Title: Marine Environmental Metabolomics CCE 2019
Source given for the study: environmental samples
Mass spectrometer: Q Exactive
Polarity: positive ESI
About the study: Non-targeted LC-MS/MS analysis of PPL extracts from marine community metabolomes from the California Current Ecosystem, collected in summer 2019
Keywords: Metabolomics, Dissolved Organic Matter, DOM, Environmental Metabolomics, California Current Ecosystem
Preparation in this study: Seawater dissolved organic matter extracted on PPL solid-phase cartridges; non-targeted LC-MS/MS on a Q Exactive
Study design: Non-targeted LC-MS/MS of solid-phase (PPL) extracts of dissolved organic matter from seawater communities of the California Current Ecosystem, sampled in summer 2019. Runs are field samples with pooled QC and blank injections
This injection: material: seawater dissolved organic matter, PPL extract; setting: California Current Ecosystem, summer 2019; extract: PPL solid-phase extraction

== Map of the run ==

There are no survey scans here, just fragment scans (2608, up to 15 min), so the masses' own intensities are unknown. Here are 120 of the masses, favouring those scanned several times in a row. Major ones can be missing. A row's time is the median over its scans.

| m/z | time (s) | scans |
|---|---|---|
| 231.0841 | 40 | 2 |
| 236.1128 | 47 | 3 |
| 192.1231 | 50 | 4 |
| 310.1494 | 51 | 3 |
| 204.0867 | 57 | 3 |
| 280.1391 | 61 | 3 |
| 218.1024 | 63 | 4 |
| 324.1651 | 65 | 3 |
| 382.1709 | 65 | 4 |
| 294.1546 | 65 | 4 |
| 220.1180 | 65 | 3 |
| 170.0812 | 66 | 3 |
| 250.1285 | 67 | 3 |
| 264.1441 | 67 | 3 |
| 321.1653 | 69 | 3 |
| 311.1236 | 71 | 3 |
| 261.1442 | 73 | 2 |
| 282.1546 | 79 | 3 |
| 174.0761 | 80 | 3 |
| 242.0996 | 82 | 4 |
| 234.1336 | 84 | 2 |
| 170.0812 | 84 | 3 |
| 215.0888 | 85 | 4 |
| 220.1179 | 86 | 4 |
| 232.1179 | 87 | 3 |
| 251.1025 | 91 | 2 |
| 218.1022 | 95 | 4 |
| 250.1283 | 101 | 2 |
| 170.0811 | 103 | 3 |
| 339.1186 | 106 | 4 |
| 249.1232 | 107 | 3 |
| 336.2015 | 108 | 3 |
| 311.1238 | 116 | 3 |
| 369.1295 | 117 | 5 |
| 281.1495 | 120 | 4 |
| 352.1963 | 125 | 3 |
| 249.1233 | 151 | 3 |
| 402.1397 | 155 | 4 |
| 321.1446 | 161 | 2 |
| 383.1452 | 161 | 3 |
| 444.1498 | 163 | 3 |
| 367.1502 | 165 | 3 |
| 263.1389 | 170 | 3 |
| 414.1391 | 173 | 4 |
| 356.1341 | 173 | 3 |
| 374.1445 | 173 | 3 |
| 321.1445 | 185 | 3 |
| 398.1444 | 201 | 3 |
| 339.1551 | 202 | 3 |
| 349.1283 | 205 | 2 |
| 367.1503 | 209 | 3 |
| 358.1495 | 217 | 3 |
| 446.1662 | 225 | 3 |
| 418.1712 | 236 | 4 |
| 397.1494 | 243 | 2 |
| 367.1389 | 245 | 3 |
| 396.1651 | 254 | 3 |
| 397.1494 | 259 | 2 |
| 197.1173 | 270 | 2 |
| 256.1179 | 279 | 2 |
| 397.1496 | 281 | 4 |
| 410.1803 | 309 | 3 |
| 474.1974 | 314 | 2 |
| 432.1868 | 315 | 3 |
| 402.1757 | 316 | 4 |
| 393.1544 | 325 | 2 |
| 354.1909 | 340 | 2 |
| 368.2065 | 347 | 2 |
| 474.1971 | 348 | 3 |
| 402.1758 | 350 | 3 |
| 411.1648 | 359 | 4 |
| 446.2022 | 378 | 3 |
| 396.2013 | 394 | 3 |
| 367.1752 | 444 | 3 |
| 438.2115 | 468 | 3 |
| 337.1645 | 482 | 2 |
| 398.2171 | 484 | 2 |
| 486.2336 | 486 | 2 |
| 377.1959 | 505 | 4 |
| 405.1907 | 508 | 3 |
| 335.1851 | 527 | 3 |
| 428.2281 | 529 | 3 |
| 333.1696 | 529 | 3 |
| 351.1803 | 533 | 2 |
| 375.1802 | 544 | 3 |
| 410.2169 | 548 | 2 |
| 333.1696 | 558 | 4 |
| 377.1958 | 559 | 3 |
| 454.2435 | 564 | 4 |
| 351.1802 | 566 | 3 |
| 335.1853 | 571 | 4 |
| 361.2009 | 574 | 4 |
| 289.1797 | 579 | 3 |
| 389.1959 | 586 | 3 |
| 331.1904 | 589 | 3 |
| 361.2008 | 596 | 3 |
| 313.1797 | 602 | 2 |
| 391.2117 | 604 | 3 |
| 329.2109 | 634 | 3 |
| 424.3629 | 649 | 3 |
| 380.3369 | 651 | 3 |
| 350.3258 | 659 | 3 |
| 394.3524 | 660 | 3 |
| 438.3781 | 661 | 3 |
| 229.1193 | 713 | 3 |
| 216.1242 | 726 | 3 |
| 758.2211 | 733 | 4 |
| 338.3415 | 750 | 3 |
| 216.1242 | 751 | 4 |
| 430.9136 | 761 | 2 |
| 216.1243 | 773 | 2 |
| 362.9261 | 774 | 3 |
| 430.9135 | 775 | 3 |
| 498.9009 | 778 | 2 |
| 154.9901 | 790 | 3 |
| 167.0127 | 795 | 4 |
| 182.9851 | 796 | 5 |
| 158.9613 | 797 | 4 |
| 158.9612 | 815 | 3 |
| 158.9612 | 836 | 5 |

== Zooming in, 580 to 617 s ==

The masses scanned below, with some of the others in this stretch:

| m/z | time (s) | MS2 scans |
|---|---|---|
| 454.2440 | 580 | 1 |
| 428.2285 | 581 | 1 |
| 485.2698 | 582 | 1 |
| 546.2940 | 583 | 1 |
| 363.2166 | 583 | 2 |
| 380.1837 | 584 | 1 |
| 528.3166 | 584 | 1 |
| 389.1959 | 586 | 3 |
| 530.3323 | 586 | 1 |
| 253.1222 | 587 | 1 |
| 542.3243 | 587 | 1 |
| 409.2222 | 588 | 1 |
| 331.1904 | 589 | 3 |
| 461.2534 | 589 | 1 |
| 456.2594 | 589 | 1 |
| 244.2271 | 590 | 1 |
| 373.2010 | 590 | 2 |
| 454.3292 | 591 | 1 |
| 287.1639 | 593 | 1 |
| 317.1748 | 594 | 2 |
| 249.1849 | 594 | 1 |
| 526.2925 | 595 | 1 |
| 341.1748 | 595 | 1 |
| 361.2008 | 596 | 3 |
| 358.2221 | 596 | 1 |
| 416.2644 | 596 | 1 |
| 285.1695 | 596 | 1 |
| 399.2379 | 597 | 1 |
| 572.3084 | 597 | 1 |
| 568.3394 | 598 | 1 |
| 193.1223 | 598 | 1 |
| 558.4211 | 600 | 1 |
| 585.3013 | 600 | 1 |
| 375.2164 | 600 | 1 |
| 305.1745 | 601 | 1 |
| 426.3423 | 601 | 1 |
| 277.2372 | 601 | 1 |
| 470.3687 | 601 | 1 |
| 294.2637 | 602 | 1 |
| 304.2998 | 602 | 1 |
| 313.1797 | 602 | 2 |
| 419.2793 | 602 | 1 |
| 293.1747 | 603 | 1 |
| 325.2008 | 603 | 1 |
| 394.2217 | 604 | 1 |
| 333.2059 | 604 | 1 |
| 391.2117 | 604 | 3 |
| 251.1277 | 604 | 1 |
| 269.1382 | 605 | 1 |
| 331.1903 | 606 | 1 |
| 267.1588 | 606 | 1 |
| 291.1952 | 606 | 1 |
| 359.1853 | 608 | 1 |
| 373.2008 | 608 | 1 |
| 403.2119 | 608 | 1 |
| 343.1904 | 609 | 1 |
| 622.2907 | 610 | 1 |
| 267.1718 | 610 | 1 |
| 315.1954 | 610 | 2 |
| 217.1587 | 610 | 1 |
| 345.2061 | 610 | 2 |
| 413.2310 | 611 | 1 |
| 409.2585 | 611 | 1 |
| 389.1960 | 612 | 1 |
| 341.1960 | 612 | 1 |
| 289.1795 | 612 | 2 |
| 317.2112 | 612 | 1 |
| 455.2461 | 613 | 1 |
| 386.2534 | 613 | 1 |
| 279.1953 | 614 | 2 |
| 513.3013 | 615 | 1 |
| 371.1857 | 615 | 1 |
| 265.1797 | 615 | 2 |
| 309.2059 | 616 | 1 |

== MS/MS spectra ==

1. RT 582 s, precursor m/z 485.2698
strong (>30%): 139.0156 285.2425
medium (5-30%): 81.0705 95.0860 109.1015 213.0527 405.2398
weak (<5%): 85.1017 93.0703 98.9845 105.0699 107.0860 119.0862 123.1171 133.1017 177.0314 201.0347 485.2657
Small ions: 109.1015 C8H13+, 95.0860 C7H11+, 81.0705 C6H9+.

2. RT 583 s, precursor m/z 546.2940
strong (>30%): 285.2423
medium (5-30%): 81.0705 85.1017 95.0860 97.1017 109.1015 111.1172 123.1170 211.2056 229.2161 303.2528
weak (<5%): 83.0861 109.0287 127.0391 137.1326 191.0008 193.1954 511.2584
A weak lead: SQMG 14:0, C23H44O11S, [M+NH4]+.
Peak formulas, by exact mass:
81.0705 C6H9+
85.1017 C6H13+
95.0860 C7H11+
97.1017 C7H13+
109.1015 C8H13+
111.1172 C8H15+
123.1170 C9H15+
211.2056 C14H27O+
229.2161 C14H29O2+
285.2423 C17H33O3+
303.2528 C17H35O4+

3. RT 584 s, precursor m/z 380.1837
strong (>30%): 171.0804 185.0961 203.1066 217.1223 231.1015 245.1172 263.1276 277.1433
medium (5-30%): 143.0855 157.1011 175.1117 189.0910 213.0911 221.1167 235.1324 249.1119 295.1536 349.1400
Reads as calcium adduct ion (CaC14H32N2O7+).

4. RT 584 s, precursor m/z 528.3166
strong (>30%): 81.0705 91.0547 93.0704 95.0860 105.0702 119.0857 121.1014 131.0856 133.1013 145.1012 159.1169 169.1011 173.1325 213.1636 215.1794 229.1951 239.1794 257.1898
Best ion formula, uncertain: C27H46NO9+.
Peak formulas, by exact mass:
81.0705 C6H9+
91.0547 C7H7+
93.0704 C7H9+
95.0860 C7H11+
105.0702 C8H9+
119.0857 C9H11+
121.1014 C9H13+
131.0856 C10H11+
133.1013 C10H13+
145.1012 C11H13+
159.1169 C12H15+
169.1011 C13H13+
173.1325 C13H17+
213.1636 C16H21+
215.1794 C16H23+
229.1951 C17H25+
239.1794 C18H23+
257.1898 C18H25O+

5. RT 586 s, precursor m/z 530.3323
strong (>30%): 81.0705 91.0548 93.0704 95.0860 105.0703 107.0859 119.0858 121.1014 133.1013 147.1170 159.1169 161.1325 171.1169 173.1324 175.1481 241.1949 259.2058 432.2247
Ion formula C27H48NO9+; adduct and structure open.
Peak formulas, by exact mass:
81.0705 C6H9+
91.0548 C7H7+
93.0704 C7H9+
95.0860 C7H11+
105.0703 C8H9+
107.0859 C8H11+
119.0858 C9H11+
121.1014 C9H13+
133.1013 C10H13+
147.1170 C11H15+
159.1169 C12H15+
161.1325 C12H17+
171.1169 C13H15+
173.1324 C13H17+
175.1481 C13H19+
241.1949 C18H25+
259.2058 C18H27O+
432.2247 C20H34NO9+

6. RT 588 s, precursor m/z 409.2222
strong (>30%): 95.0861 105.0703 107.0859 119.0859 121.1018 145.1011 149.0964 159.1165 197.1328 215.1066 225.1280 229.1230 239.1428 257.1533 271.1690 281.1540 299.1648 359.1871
C22H33O7+; most likely C22H32O7 as [M+H]+. No structure assigned.
Possible structures for C22H32O7 [M+H]+ (probability):
CC(=O)OC1C(O)C2C(C)C3=CC(=O)OC3(O)CC2C2(C)CCCC(C)(CO)C12, p=40%
something else, p=60%
Peak formulas, by exact mass:
95.0861 C7H11+
105.0703 C8H9+
107.0859 C8H11+
119.0859 C9H11+
121.1018 C9H13+
145.1011 C11H13+
149.0964 C10H13O+
159.1165 C12H15+
197.1328 C15H17+
215.1066 C14H15O2+
229.1230 C15H17O2+
271.1690 C18H23O2+
281.1540 C19H21O2+
299.1648 C19H23O3+
359.1871 C21H27O5+

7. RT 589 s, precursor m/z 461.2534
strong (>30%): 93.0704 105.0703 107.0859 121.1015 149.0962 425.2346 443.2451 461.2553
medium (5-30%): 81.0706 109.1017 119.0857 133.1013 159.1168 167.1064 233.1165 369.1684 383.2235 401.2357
Ion formula C26H37O7+; adduct and structure open.
Peak formulas, by exact mass:
81.0706 C6H9+
93.0704 C7H9+
105.0703 C8H9+
107.0859 C8H11+
109.1017 C8H13+
119.0857 C9H11+
121.1015 C9H13+
133.1013 C10H13+
149.0962 C10H13O+
159.1168 C12H15+
167.1064 C10H15O2+
383.2235 C24H31O4+
425.2346 C26H33O5+
443.2451 C26H35O6+
461.2553 C26H37O7+ precursor

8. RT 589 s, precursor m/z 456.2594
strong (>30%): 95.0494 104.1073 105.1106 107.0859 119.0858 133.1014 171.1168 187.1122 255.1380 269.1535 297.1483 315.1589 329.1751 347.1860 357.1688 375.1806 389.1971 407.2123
Ion formula C23H38NO8+; adduct and structure open.
Peak formulas, by exact mass:
95.0494 C6H7O+
107.0859 C8H11+
119.0858 C9H11+
133.1014 C10H13+
171.1168 C13H15+
187.1122 C13H15O+
329.1751 C20H25O4+
347.1860 C20H27O5+
375.1806 C21H27O6+
389.1971 C22H29O6+

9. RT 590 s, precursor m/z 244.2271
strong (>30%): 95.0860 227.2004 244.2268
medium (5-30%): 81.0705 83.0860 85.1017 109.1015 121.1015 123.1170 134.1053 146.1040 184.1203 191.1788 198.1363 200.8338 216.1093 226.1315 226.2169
Tentatively N-lauroylethanolamine, CCCCCCCCCCCC(=O)NCCO or a related isomer (C14H29NO2, [M+H]+). Likely class: Organonitrogen compounds.
Peak formulas, by exact mass:
81.0705 C6H9+
83.0860 C6H11+
85.1017 C6H13+
95.0860 C7H11+
109.1015 C8H13+
121.1015 C9H13+
123.1170 C9H15+
226.2169 C14H28NO+
227.2004 C14H27O2+
244.2268 C14H30NO2+ precursor

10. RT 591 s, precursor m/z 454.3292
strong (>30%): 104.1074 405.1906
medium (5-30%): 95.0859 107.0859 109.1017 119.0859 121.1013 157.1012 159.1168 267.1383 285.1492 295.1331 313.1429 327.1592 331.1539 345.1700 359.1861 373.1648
Ion formula C22H49NO6P+; adduct and structure open. This scan alone may not settle the call.

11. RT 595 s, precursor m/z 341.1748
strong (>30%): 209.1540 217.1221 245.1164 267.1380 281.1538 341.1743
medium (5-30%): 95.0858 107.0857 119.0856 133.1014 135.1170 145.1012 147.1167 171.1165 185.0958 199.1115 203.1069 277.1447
Best ion formula, uncertain: C21H25O4+.
Peak formulas, by exact mass:
95.0858 C7H11+
107.0857 C8H11+
119.0856 C9H11+
133.1014 C10H13+
135.1170 C10H15+
145.1012 C11H13+
147.1167 C11H15+
171.1165 C13H15+
185.0958 C13H13O+
199.1115 C14H15O+
203.1069 C13H15O2+
209.1540 C13H21O2+
217.1221 C14H17O2+
267.1380 C18H19O2+
277.1447 C16H21O4+
281.1538 C19H21O2+
341.1743 C21H25O4+ precursor

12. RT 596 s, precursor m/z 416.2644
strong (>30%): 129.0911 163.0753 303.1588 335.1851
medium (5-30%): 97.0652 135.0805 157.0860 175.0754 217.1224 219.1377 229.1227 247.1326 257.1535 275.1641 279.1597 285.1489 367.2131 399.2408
C21H38NO7+; most likely C21H34O7 as [M+NH4]+. No structure assigned.
Peak formulas, by exact mass:
97.0652 C6H9O+
129.0911 C7H13O2+
135.0805 C9H11O+
157.0860 C8H13O3+
163.0753 C10H11O2+
175.0754 C11H11O2+
217.1224 C14H17O2+
219.1377 C14H19O2+
285.1489 C18H21O3+
303.1588 C18H23O4+
335.1851 C19H27O5+
367.2131 C20H31O6+

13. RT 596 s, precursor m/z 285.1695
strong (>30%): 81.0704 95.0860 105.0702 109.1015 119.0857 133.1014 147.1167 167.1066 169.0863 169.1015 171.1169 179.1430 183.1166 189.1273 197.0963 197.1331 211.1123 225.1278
C15H25O5+; most likely C15H24O5 as [M+H]+. No structure assigned.
Peak formulas, by exact mass:
81.0704 C6H9+
95.0860 C7H11+
105.0702 C8H9+
109.1015 C8H13+
119.0857 C9H11+
133.1014 C10H13+
147.1167 C11H15+
167.1066 C10H15O2+
169.0863 C9H13O3+
169.1015 C13H13+
171.1169 C13H15+
179.1430 C12H19O+
183.1166 C14H15+
189.1273 C13H17O+
197.0963 C14H13O+

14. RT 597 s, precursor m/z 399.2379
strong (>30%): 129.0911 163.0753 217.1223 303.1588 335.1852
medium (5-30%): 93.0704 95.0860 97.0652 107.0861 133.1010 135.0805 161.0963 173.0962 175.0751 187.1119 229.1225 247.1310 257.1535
Appears at about the same time as scan 12, and the two masses fit one molecule, C21H34O7, as [M+NH4]+ there and [M+H]+ here. So this ion is probably C21H35O7+.
Peak formulas, by exact mass:
93.0704 C7H9+
95.0860 C7H11+
97.0652 C6H9O+
107.0861 C8H11+
129.0911 C7H13O2+
133.1010 C10H13+
135.0805 C9H11O+
161.0963 C11H13O+
163.0753 C10H11O2+
175.0751 C11H11O2+
187.1119 C13H15O+
217.1223 C14H17O2+
303.1588 C18H23O4+
335.1852 C19H27O5+

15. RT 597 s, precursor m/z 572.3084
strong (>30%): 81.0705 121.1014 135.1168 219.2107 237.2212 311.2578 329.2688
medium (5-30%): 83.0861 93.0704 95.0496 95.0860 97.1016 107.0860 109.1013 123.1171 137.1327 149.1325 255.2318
Probably SQMG 16:1, C25H46O11S, as [M+NH4]+.
Peak formulas, by exact mass:
81.0705 C6H9+
83.0861 C6H11+
93.0704 C7H9+
95.0496 C6H7O+
95.0860 C7H11+
97.1016 C7H13+
107.0860 C8H11+
109.1013 C8H13+
121.1014 C9H13+
123.1171 C9H15+
135.1168 C10H15+
137.1327 C10H17+
149.1325 C11H17+
219.2107 C16H27+
237.2212 C16H29O+
255.2318 C16H31O2+
311.2578 C19H35O3+
329.2688 C19H37O4+

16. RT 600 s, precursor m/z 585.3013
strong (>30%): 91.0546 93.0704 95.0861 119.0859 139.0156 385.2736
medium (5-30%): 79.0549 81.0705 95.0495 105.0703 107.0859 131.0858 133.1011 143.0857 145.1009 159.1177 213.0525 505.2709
Small ions: 159.1177 C12H15+, 143.0857 C11H11+, 133.1011 C10H13+, 131.0858 C10H11+, 119.0859 C9H11+, 107.0859 C8H11+, 105.0703 C8H9+, 95.0861 C7H11+, 95.0495 C6H7O+, 93.0704 C7H9+, 91.0546 C7H7+, 81.0705 C6H9+, 79.0549 C6H7+.

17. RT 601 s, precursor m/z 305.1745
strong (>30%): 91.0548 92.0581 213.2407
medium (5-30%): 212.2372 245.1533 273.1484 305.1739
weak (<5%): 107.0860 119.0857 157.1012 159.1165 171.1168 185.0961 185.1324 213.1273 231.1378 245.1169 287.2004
Ion formula C18H25O4+; adduct and structure open.

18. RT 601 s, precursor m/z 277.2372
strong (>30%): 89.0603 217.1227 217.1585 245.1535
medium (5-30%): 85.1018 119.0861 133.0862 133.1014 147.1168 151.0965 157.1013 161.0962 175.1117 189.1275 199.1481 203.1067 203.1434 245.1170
Tentatively 2-[2-(2-nonoxyethoxy)ethoxy]ethanol, CCCCCCCCCOCCOCCOCCO or a related isomer (C15H32O4, [M+H]+).

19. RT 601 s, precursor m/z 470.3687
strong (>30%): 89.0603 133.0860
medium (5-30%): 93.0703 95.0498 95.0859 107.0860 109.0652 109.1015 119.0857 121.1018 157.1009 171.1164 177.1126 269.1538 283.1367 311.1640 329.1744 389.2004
C23H52NO8+; most likely C23H48O8 as [M+NH4]+. No structure assigned. This scan alone may not settle the call.
Possible structures for C23H48O8 [M+NH4]+ (probability):
CCCCCCCCCOCCOCCOCCOCCOCCOCCOCCO, p=18%
something else, p=82%
Peak formulas, by exact mass:
89.0603 C4H9O2+
93.0703 C7H9+
95.0498 C6H7O+
95.0859 C7H11+
107.0860 C8H11+
109.0652 C7H9O+
109.1015 C8H13+
119.0857 C9H11+
121.1018 C9H13+
133.0860 C6H13O3+
157.1009 C12H13+
171.1164 C13H15+
177.1126 C8H17O4+

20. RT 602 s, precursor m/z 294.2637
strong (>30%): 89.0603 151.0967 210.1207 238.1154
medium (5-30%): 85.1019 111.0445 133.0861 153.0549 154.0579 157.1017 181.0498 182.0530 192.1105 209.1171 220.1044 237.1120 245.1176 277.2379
Comes out with scan 18, and the two masses fit one molecule, C15H32O4, as [M+H]+ there and [M+NH4]+ here. The ion is then C15H36NO4+.

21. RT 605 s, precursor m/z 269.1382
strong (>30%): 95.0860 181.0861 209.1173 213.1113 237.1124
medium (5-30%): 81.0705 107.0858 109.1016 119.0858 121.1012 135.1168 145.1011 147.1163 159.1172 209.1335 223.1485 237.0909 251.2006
C14H21O5+; most likely C14H20O5 as [M+H]+. No structure assigned.
Peak formulas, by exact mass:
81.0705 C6H9+
95.0860 C7H11+
107.0858 C8H11+
109.1016 C8H13+
119.0858 C9H11+
121.1012 C9H13+
135.1168 C10H15+
145.1011 C11H13+
147.1163 C11H15+
159.1172 C12H15+
181.0861 C10H13O3+
209.1173 C12H17O3+
237.1124 C13H17O4+

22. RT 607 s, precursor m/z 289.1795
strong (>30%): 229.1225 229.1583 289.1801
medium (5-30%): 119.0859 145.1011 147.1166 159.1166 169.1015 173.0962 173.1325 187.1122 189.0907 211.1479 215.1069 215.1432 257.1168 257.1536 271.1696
Ion formula C18H25O3+; adduct and structure open.
Peak formulas, by exact mass:
119.0859 C9H11+
145.1011 C11H13+
147.1166 C11H15+
159.1166 C12H15+
169.1015 C13H13+
173.1325 C13H17+
187.1122 C13H15O+
189.0907 C12H13O2+
211.1479 C16H19+
215.1069 C14H15O2+
215.1432 C15H19O+
229.1225 C15H17O2+
257.1536 C17H21O2+
271.1696 C18H23O2+
289.1801 C18H25O3+ precursor

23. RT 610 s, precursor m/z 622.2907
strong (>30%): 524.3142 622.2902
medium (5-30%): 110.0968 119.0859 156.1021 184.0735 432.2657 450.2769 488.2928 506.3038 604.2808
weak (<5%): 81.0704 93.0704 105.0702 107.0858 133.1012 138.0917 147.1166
Losses from the precursor: H2O to 604.2808, H3PO4 to 524.3142. Small ions: 156.1021 C8H14NO2+, 138.0917 C8H12NO+, 133.1012 C10H13+, 119.0859 C9H11+, 110.0968 C7H12N+, 107.0858 C8H11+, 105.0702 C8H9+, 93.0704 C7H9+, 81.0704 C6H9+.

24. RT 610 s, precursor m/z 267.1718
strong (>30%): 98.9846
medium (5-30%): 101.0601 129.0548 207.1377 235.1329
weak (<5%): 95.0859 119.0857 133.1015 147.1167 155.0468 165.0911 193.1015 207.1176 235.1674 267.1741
C12H28O4P+; most likely C12H27O4P as [M+H]+. No structure assigned. Likely class: Organic phosphoric acids and derivatives.
Peak formulas, by exact mass:
98.9846 H4O4P+
267.1741 C12H28O4P+ precursor

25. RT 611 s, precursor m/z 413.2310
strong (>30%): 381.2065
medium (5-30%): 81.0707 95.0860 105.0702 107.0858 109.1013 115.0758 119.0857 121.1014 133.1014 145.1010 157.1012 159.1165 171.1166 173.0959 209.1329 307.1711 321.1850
Best ion formula, uncertain: C25H33O5+. This ion alone may not settle the call.
Peak formulas, by exact mass:
81.0707 C6H9+
95.0860 C7H11+
105.0702 C8H9+
107.0858 C8H11+
109.1013 C8H13+
115.0758 C6H11O2+
119.0857 C9H11+
121.1014 C9H13+
133.1014 C10H13+
145.1010 C11H13+
157.1012 C12H13+
159.1165 C12H15+
171.1166 C13H15+
209.1329 C16H17+
307.1711 C21H23O2+
321.1850 C22H25O2+
381.2065 C24H29O4+

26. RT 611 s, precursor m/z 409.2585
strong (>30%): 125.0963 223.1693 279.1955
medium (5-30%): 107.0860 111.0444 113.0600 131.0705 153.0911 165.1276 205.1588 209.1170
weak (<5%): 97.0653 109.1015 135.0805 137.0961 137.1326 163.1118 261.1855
C23H37O6+; most likely C23H36O6 as [M+H]+. No structure assigned.
Peak formulas, by exact mass:
97.0653 C6H9O+
107.0860 C8H11+
111.0444 C6H7O2+
113.0600 C6H9O2+
125.0963 C8H13O+
131.0705 C6H11O3+
153.0911 C9H13O2+
163.1118 C11H15O+
165.1276 C11H17O+
205.1588 C14H21O+
209.1170 C12H17O3+
223.1693 C14H23O2+
261.1855 C17H25O2+
279.1955 C17H27O3+

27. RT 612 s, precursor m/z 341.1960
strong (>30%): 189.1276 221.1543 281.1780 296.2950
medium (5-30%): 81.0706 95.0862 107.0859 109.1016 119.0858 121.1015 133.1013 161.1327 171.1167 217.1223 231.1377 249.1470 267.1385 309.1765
Best ion formula, uncertain: C18H29O6+.
Peak formulas, by exact mass:
81.0706 C6H9+
95.0862 C7H11+
107.0859 C8H11+
109.1016 C8H13+
119.0858 C9H11+
121.1015 C9H13+
133.1013 C10H13+
161.1327 C12H17+
171.1167 C13H15+
189.1276 C13H17O+
221.1543 C14H21O2+
231.1377 C15H19O2+

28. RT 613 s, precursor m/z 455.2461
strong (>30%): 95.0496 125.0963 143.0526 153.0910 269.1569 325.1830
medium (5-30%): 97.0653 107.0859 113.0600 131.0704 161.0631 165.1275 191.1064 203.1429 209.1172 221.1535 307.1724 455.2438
Tentative formulas, best first: C24H39O6S+ 0.83. Assuming C24H39O6S+: fragments: 325.1830 C18H29O3S+, 307.1724 C18H27O2S+, 269.1569 C15H25O2S+, 221.1535 C14H21O2+, 209.1172 C12H17O3+, 203.1429 C14H19O+, 191.1064 C12H15O2+, 165.1275 C11H17O+, 161.0631 C7H13O2S+, 153.0910 C9H13O2+, 143.0526 C7H11OS+, 131.0704 C6H11O3+, 125.0963 C8H13O+, 113.0600 C6H9O2+, 107.0859 C8H11+, 97.0653 C6H9O+, 95.0496 C6H7O+.

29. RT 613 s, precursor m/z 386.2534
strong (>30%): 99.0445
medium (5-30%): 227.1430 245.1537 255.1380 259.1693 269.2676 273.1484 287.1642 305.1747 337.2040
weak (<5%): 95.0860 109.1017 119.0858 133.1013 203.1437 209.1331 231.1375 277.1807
C20H36NO6+; most likely C20H32O6 as [M+NH4]+. No structure assigned.
Peak formulas, by exact mass:
95.0860 C7H11+
99.0445 C5H7O2+
133.1013 C10H13+
255.1380 C17H19O2+
259.1693 C17H23O2+
273.1484 C17H21O3+
277.1807 C17H25O3+
287.1642 C18H23O3+
305.1747 C18H25O4+

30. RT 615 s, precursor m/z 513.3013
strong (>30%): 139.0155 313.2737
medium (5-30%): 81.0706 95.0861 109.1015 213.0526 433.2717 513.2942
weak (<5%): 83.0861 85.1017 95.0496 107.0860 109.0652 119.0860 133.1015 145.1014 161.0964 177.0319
Small ions: 109.1015 C8H13+, 95.0861 C7H11+, 81.0706 C6H9+.

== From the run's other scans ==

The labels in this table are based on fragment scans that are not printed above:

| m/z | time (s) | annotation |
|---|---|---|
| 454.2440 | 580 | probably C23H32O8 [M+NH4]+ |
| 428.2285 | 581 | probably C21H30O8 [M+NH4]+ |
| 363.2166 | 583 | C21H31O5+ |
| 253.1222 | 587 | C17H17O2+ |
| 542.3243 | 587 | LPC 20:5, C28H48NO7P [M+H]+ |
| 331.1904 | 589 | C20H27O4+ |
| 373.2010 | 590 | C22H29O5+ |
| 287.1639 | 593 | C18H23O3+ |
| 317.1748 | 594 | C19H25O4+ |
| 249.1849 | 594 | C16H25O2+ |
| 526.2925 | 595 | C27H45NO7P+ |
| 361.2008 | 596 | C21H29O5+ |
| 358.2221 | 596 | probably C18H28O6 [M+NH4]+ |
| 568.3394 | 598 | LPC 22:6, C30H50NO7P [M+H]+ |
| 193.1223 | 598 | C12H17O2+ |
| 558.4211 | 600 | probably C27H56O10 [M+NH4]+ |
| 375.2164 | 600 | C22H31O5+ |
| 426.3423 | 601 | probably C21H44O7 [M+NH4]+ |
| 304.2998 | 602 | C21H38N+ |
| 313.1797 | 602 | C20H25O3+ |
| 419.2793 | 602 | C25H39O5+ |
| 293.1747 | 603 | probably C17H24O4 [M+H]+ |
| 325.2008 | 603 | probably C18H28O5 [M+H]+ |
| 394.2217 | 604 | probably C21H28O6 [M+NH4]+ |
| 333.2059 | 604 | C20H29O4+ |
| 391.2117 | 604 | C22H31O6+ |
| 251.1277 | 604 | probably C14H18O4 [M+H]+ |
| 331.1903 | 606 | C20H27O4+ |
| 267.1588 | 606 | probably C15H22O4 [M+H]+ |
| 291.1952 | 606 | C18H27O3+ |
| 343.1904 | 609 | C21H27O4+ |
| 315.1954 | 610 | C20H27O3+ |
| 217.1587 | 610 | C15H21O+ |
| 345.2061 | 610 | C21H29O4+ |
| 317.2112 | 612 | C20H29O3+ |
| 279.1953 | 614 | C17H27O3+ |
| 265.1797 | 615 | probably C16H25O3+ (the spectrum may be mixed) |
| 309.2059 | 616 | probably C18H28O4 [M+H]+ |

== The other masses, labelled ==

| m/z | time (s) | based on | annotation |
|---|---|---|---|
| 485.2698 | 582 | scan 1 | unassigned |
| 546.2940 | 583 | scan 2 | tentatively SQMG 14:0, C23H44O11S [M+NH4]+ |
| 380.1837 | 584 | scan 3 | probably a calcium adduct ion |
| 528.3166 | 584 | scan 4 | tentatively C27H46NO9+ |
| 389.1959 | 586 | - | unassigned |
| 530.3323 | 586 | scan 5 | C27H48NO9+ |
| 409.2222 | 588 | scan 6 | probably C22H32O7 [M+H]+ |
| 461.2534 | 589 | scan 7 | C26H37O7+ |
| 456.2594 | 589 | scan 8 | C23H38NO8+ |
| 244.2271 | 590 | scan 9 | tentatively N-lauroylethanolamine or an isomer, C14H29NO2 [M+H]+ |
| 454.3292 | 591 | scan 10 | probably C22H49NO6P+ |
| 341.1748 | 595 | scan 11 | tentatively C21H25O4+ |
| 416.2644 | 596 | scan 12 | probably C21H34O7 [M+NH4]+ |
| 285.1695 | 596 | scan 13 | probably C15H24O5 [M+H]+ |
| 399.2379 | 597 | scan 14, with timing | probably [M+H]+ of the molecule that gives 416.2644 (C21H34O7) |
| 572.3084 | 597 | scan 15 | likely SQMG 16:1, C25H46O11S [M+NH4]+ |
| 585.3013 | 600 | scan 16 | unassigned |
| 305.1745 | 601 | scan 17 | probably C18H25O4+ |
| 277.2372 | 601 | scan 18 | tentatively 2-[2-(2-nonoxyethoxy)ethoxy]ethanol or an isomer, C15H32O4 [M+H]+, usually a lab contaminant |
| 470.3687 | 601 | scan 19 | probably C23H48O8 [M+NH4]+ |
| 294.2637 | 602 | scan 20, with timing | probably [M+NH4]+ of the molecule that gives 277.2372 (tentatively 2-[2-(2-nonoxyethoxy)ethoxy]ethanol or an isomer), usually a lab contaminant |
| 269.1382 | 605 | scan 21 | probably C14H20O5 [M+H]+ |
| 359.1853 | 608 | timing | probably [M+H-H2O]+ of the molecule that gives 394.2217 (C21H28O6) |
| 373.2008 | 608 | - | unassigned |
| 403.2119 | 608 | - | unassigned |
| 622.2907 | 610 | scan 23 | unassigned |
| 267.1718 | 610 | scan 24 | probably C12H27O4P [M+H]+ |
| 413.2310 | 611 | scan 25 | tentatively C25H33O5+ |
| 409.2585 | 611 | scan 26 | probably C23H36O6 [M+H]+ |
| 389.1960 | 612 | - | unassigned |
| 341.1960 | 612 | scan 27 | tentatively C18H29O6+ |
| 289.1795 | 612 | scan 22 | C18H25O3+ |
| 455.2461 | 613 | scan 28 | unassigned |
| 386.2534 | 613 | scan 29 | probably C20H32O6 [M+NH4]+ |
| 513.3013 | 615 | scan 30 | unassigned |
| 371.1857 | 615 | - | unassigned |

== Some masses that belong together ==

- At 596 s, 2 masses probably come from one molecule, C21H34O7: 416.2644 [M+NH4]+ and 399.2379 [M+H]+.
- At 601 s, 2 masses probably come from one molecule, tentatively 2-[2-(2-nonoxyethoxy)ethoxy]ethanol or an isomer (C15H32O4), usually a lab contaminant: 277.2372 [M+H]+ and 294.2637 [M+NH4]+.
- At 604 s, 2 masses probably come from one molecule, C21H28O6: 394.2217 [M+NH4]+ and 359.1853 [M+H-H2O]+.